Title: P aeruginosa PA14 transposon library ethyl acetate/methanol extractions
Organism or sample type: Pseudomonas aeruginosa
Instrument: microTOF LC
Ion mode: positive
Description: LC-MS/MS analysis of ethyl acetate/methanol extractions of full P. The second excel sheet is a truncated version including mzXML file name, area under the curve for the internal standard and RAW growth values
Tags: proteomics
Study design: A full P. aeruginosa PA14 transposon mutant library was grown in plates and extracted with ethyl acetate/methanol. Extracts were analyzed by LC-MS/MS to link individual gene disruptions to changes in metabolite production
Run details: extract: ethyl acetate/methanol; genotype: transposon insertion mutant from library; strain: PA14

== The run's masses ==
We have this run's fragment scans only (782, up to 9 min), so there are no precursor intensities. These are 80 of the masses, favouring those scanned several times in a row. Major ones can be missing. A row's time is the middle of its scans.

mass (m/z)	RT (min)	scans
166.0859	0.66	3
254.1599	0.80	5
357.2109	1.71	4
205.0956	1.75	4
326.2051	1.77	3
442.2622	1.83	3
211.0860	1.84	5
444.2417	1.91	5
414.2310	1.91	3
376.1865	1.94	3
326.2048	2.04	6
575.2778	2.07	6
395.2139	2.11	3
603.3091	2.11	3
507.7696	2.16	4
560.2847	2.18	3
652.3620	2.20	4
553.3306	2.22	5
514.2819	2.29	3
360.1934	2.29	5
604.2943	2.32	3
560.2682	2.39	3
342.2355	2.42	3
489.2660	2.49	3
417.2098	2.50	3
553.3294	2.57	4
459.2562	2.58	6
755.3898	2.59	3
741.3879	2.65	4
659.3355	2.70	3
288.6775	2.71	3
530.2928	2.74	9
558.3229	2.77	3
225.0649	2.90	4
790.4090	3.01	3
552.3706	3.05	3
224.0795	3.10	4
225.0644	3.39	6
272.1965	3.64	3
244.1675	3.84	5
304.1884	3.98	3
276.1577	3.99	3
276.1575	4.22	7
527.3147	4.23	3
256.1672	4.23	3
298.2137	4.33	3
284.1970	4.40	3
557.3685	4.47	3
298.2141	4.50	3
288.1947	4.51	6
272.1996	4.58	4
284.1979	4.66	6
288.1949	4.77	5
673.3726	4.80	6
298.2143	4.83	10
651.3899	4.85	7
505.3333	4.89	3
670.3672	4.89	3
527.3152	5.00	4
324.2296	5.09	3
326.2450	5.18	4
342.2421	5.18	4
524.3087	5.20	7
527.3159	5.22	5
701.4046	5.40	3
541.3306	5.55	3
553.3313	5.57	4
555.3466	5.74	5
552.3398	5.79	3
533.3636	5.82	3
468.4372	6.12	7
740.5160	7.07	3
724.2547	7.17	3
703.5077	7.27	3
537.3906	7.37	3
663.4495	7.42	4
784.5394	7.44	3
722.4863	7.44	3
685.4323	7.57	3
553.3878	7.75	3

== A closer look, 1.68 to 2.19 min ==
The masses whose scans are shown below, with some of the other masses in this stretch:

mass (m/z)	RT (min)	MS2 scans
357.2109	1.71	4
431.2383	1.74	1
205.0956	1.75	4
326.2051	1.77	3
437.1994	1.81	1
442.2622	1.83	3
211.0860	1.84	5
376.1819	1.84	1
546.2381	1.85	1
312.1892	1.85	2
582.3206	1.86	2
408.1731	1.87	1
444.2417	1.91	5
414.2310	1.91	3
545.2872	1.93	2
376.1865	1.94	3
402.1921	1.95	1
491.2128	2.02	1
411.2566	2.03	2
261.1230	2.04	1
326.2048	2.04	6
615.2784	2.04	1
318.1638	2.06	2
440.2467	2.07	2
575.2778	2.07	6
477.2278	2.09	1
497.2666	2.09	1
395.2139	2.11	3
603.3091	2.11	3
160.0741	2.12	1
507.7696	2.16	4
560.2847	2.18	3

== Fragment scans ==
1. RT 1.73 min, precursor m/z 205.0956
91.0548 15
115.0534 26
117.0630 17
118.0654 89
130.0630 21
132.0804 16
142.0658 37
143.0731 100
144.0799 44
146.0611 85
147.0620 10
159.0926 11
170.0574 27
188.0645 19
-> [M+H]+ of C11H12N2O2, probably Tryptophan, NC(Cc1c[nH]c2ccccc12)C(=O)O. Class: Indoles and derivatives.
Possible structures for C11H12N2O2 [M+H]+ (probability): Tryptophan, NC(Cc1c[nH]c2ccccc12)C(=O)O (70%); none of these (30%)
Peak assignments: 91.0548 C7H7+; 115.0534 C9H7+ (C2H6N2O2 lost); 118.0654 C8H8N+ (piece *c1c[nH]c2ccccc12); 132.0804 C9H10N+ (piece *Cc1c[nH]c2ccccc12); 142.0658 C10H8N+ (CH5NO2 lost); 144.0799 C10H10N+ (CH3NO2 lost); 146.0611 C9H8NO+ (C2H5NO lost); 159.0926 C10H11N2+ tryptophan immonium

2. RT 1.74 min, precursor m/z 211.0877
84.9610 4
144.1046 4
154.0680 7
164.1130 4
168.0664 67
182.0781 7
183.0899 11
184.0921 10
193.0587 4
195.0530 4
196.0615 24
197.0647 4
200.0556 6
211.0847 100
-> Tentatively Pyocyanin, C[n+]1c2ccccc2nc2c([O-])cccc21 (C13H10N2O, [M+H]+). A better scan would help confirm this.
Possible structures (probability): Pyocyanin, C[n+]1c2ccccc2nc2c([O-])cccc21 as [M+H]+ (66%); C[n+]1c2ccccc2nc2cc(O)ccc21 as [M]+ (7%); none of these (27%)
Peak assignments: 183.0899 C12H11N2+ (CO lost); 195.0530 C12H7N2O+ (CH4 lost); 211.0847 C13H11N2O+ (precursor)

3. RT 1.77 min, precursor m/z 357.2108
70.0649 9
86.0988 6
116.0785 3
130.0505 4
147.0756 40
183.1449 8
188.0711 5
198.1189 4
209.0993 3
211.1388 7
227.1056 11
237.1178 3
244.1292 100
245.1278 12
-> Tentatively Ile-Pro-Gln, CCC(C)C(N)C(=O)N1CCCC1C(=O)NC(CCC(N)=O)C(=O)O or a related isomer (C16H28N4O5, [M+H]+).
Possible structures for C16H28N4O5 [M+H]+ (probability): Ile-Pro-Gln, CCC(C)C(N)C(=O)N1CCCC1C(=O)NC(CCC(N)=O)C(=O)O (38%); Leu-Pro-Gln, CC(C)CC(N)C(=O)N1CCCC1C(=O)NC(CCC(N)=O)C(=O)O (20%); none of these (42%)
Peak assignments: 70.0649 C4H8N+; 147.0756 C5H11N2O3+; 188.0711 C11H10NO2+; 211.1388 C6H19N4O4+; 244.1292 C10H18N3O4+; 245.1278 C14H17N2O2+

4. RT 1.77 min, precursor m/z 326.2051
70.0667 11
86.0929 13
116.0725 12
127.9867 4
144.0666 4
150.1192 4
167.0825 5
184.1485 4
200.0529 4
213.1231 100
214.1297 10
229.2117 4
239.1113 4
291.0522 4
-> Ion formula probably C16H28N3O4+. A better scan would help confirm this.
Possible structures for C16H27N3O4 [M+H]+ (probability): Ile-Pro-Pro, CCC(C)C(N)C(=O)N1CCCC1C(=O)N1CCCC1C(=O)O (21%); Leu-Pro-Pro, CC(C)CC(N)C(=O)N1CCCC1C(=O)N1CCCC1C(=O)O (19%); none of these (60%)
Peak assignments: 70.0667 C4H8N+; 144.0666 C6H10NO3+; 167.0825 C8H11N2O2+; 213.1231 C10H17N2O3+

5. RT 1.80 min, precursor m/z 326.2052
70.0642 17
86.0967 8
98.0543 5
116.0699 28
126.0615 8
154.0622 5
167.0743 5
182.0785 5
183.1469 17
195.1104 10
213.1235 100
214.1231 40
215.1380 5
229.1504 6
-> Tentatively Ile-Pro-Pro, CCC(C)C(N)C(=O)N1CCCC1C(=O)N1CCCC1C(=O)O or a related isomer (C16H27N3O4, [M+H]+). Class: Polypeptides.
Possible structures for C16H27N3O4 [M+H]+ (probability): Ile-Pro-Pro, CCC(C)C(N)C(=O)N1CCCC1C(=O)N1CCCC1C(=O)O (37%); Leu-Pro-Pro, CC(C)CC(N)C(=O)N1CCCC1C(=O)N1CCCC1C(=O)O (30%); none of these (33%)
Peak assignments: 70.0642 C4H8N+; 86.0967 C5H12N+; 116.0699 C5H10NO2+; 154.0622 C6H8N3O2+; 213.1235 C10H17N2O3+; 214.1231 C14H16NO+; 215.1380 C10H19N2O3+

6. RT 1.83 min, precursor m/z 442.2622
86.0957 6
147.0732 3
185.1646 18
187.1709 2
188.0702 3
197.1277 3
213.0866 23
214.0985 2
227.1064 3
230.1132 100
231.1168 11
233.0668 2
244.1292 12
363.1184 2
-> Ion C20H36N5O6+, likely [M+H]+ of C20H35N5O6; structure open.
Possible structures for C20H35N5O6 [M+H]+ (probability): CCC(C)C(N)C(=O)NC(C(=O)N1CCCC1C(=O)NC(CC(N)=O)C(=O)O)C(C)C (in silico) (10%); CC(C)CC(N)C(=O)NC(C(=O)N1CCCC1C(=O)NC(CC(N)=O)C(=O)O)C(C)C (in silico) (5%); none of these (85%)
Peak assignments: 86.0957 C5H12N+; 185.1646 C10H21N2O+; 213.0866 C9H13N2O4+; 230.1132 C9H16N3O4+; 244.1292 C10H18N3O4+

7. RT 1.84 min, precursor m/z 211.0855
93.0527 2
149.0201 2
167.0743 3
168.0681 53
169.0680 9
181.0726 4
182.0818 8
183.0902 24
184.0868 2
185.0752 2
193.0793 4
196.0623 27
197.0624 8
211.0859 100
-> Ion formula probably C13H11N2O+. A better scan would help confirm this.
Possible structures (probability): Pyocyanin, C[n+]1c2ccccc2nc2c([O-])cccc21 as [M+H]+ (33%); C[n+]1c2ccccc2nc2cc(O)ccc21 as [M]+ (4%); none of these (63%)
Peak assignments: 183.0902 C12H11N2+ (CO lost); 211.0859 C13H11N2O+ (precursor)

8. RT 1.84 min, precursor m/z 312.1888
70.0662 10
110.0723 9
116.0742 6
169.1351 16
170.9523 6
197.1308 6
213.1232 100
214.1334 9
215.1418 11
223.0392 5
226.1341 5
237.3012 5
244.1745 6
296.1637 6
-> [M+H]+ of C15H25N3O4; probably Val-pro-pro, CC(C)C(N)C(=O)N1CCCC1C(=O)N1CCCC1C(=O)O or a near isomer.
Peak assignments: 70.0662 C4H8N+; 110.0723 C5H8N3+; 169.1351 C9H17N2O+; 197.1308 C10H17N2O2+; 213.1232 C10H17N2O3+ (C5H9NO lost); 214.1334 C13H16N3+; 226.1341 C14H16N3+; 296.1637 C14H22N3O4+ (CH4 lost)

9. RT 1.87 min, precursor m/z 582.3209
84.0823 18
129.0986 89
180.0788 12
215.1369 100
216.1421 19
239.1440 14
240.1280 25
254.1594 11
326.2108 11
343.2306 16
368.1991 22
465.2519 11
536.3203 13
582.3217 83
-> Ion C26H44N7O8+, likely [M+H]+ of C26H43N7O8; structure open. Class: Polypeptides. A better scan would help confirm this.
Peak assignments: 84.0823 C5H10N+; 240.1280 C6H18N5O5+; 536.3203 C25H42N7O6+ (CH2O2 lost); 582.3217 C26H44N7O8+ (precursor)

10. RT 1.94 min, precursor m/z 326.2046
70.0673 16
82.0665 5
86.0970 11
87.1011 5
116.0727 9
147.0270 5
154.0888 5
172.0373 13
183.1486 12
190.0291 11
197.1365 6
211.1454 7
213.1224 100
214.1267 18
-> Ion formula probably C16H28N3O4+.
Possible structures for C16H27N3O4 [M+H]+ (probability): Ile-Pro-Pro, CCC(C)C(N)C(=O)N1CCCC1C(=O)N1CCCC1C(=O)O (31%); Leu-Pro-Pro, CC(C)CC(N)C(=O)N1CCCC1C(=O)N1CCCC1C(=O)O (23%); none of these (46%)
Peak assignments: 82.0665 C5H8N+; 86.0970 C5H12N+; 172.0373 C10H6NO2+; 183.1486 C10H19N2O+; 211.1454 C11H19N2O2+; 213.1224 C10H17N2O3+

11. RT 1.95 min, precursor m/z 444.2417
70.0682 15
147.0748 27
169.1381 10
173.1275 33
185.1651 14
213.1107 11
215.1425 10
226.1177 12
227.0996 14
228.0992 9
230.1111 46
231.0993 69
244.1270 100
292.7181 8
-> Ion formula probably C25H34NO6+. The call may need more than this one scan.
Peak assignments: 213.1107 C11H17O4+; 215.1425 C15H19O+; 231.0993 C14H15O3+

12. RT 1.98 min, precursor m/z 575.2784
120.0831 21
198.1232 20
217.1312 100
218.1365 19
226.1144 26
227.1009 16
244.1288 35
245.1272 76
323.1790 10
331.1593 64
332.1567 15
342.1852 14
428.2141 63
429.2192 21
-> Ion formula probably C27H39N6O8+. A better scan would help confirm this.
Possible structures for C27H38N6O8 [M+H]+ (probability): NC(=O)CCC(NC(=O)C1CCCN1C(=O)C1CCCN1C(=O)C(N)Cc1ccccc1)C(=O)NC(CO)C(=O)O (41%); none of these (59%)
Peak assignments: 198.1232 C9H16N3O2+; 226.1144 C5H16N5O5+; 244.1288 C10H18N3O4+

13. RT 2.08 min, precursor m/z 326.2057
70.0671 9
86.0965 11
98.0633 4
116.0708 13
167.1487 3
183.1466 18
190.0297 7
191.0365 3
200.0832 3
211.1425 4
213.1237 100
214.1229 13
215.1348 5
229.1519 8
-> Tentatively Ile-Pro-Pro, CCC(C)C(N)C(=O)N1CCCC1C(=O)N1CCCC1C(=O)O or a related isomer (C16H27N3O4, [M+H]+). Class: Polypeptides.
Possible structures for C16H27N3O4 [M+H]+ (probability): Ile-Pro-Pro, CCC(C)C(N)C(=O)N1CCCC1C(=O)N1CCCC1C(=O)O (37%); Leu-Pro-Pro, CC(C)CC(N)C(=O)N1CCCC1C(=O)N1CCCC1C(=O)O (30%); none of these (33%)
Peak assignments: 86.0965 C5H12N+; 116.0708 C5H10NO2+; 211.1425 C11H19N2O2+; 213.1237 C10H17N2O3+; 214.1229 C14H16NO+

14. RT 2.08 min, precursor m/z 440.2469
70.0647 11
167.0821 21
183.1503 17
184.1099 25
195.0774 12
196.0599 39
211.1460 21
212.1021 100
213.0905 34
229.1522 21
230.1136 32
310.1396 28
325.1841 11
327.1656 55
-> Ion formula probably C26H34NO5+. Possibly formed in the source.
Peak assignments: 70.0647 C4H8N+; 196.0599 C9H10NO4+; 211.1460 C16H19+; 213.0905 C14H13O2+

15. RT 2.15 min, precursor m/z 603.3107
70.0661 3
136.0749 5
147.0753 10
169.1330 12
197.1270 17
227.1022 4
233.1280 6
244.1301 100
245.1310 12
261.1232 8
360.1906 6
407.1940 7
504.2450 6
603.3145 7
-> [M+H]+ of C29H42N6O8; probably CC(C)C(N)C(=O)N1CCCC1C(=O)NC(Cc1ccc(O)cc1)C(=O)N1CCCC1C(=O)NC(CCC(N)=O)C(=O)O or a near isomer. Class: Polypeptides.
Peak assignments: 136.0749 C8H10NO+; 147.0753 C5H11N2O3+; 169.1330 C9H17N2O+; 233.1280 C13H17N2O2+; 244.1301 C10H18N3O4+; 261.1232 C14H17N2O3+; 504.2450 C24H34N5O7+ (C5H9NO lost); 603.3145 C29H43N6O8+ (precursor)

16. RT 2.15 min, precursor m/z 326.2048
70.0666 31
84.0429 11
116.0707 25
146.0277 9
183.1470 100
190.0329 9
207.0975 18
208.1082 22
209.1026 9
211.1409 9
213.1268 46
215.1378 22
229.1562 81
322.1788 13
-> Ion formula probably C16H28N3O4+.
Possible structures for C16H27N3O4 [M+H]+ (probability): Ile-Pro-Pro, CCC(C)C(N)C(=O)N1CCCC1C(=O)N1CCCC1C(=O)O (22%); Leu-Pro-Pro, CC(C)CC(N)C(=O)N1CCCC1C(=O)N1CCCC1C(=O)O (8%); Pro-Leu-Pro, CC(C)CC(NC(=O)C1CCCN1)C(=O)N1CCCC1C(=O)O (8%); Pro-Ile-Pro, CCC(C)C(NC(=O)C1CCCN1)C(=O)N1CCCC1C(=O)O (7%); none of these (55%)
Peak assignments: 70.0666 C4H8N+; 84.0429 C4H6NO+; 116.0707 C5H10NO2+; 183.1470 C10H19N2O+; 208.1082 C10H14N3O2+; 213.1268 C15H17O+; 215.1378 C10H19N2O3+; 229.1562 C11H21N2O3+ (C5H7NO lost)

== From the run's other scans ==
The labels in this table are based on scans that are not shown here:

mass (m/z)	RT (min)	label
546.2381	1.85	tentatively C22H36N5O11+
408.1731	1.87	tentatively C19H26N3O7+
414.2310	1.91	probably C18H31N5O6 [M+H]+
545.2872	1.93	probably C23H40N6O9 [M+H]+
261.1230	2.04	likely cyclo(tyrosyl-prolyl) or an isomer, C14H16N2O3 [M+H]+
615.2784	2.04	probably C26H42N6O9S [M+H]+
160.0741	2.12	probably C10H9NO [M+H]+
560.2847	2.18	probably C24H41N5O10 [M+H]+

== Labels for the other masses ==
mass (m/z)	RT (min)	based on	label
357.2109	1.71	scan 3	tentatively Ile-Pro-Gln or an isomer, C16H28N4O5 [M+H]+
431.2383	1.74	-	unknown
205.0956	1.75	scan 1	likely Tryptophan, C11H12N2O2 [M+H]+
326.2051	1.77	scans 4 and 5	tentatively Ile-Pro-Pro or an isomer, C16H27N3O4 [M+H]+
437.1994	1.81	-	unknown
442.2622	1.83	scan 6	probably C20H35N5O6 [M+H]+
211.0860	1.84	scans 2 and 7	tentatively Pyocyanin, C13H10N2O [M+H]+
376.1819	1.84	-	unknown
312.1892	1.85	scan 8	likely Val-pro-pro or an isomer, C15H25N3O4 [M+H]+
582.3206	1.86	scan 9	probably C26H43N7O8 [M+H]+
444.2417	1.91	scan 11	tentatively C25H34NO6+
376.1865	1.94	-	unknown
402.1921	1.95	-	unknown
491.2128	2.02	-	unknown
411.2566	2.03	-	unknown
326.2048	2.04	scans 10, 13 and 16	tentatively Ile-Pro-Pro or an isomer, C16H27N3O4 [M+H]+
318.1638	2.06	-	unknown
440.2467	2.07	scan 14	tentatively C26H34NO5+
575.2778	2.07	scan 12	tentatively C27H39N6O8+
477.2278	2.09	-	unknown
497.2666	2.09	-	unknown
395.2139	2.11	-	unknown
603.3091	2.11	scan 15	likely CC(C)C(N)C(=O)N1CCCC1C(=O)NC(Cc1ccc(O)cc1)C(=O)N1CCCC1C(=O)NC(CCC(N)=O)C(=O)O or an isomer, C29H42N6O8 [M+H]+
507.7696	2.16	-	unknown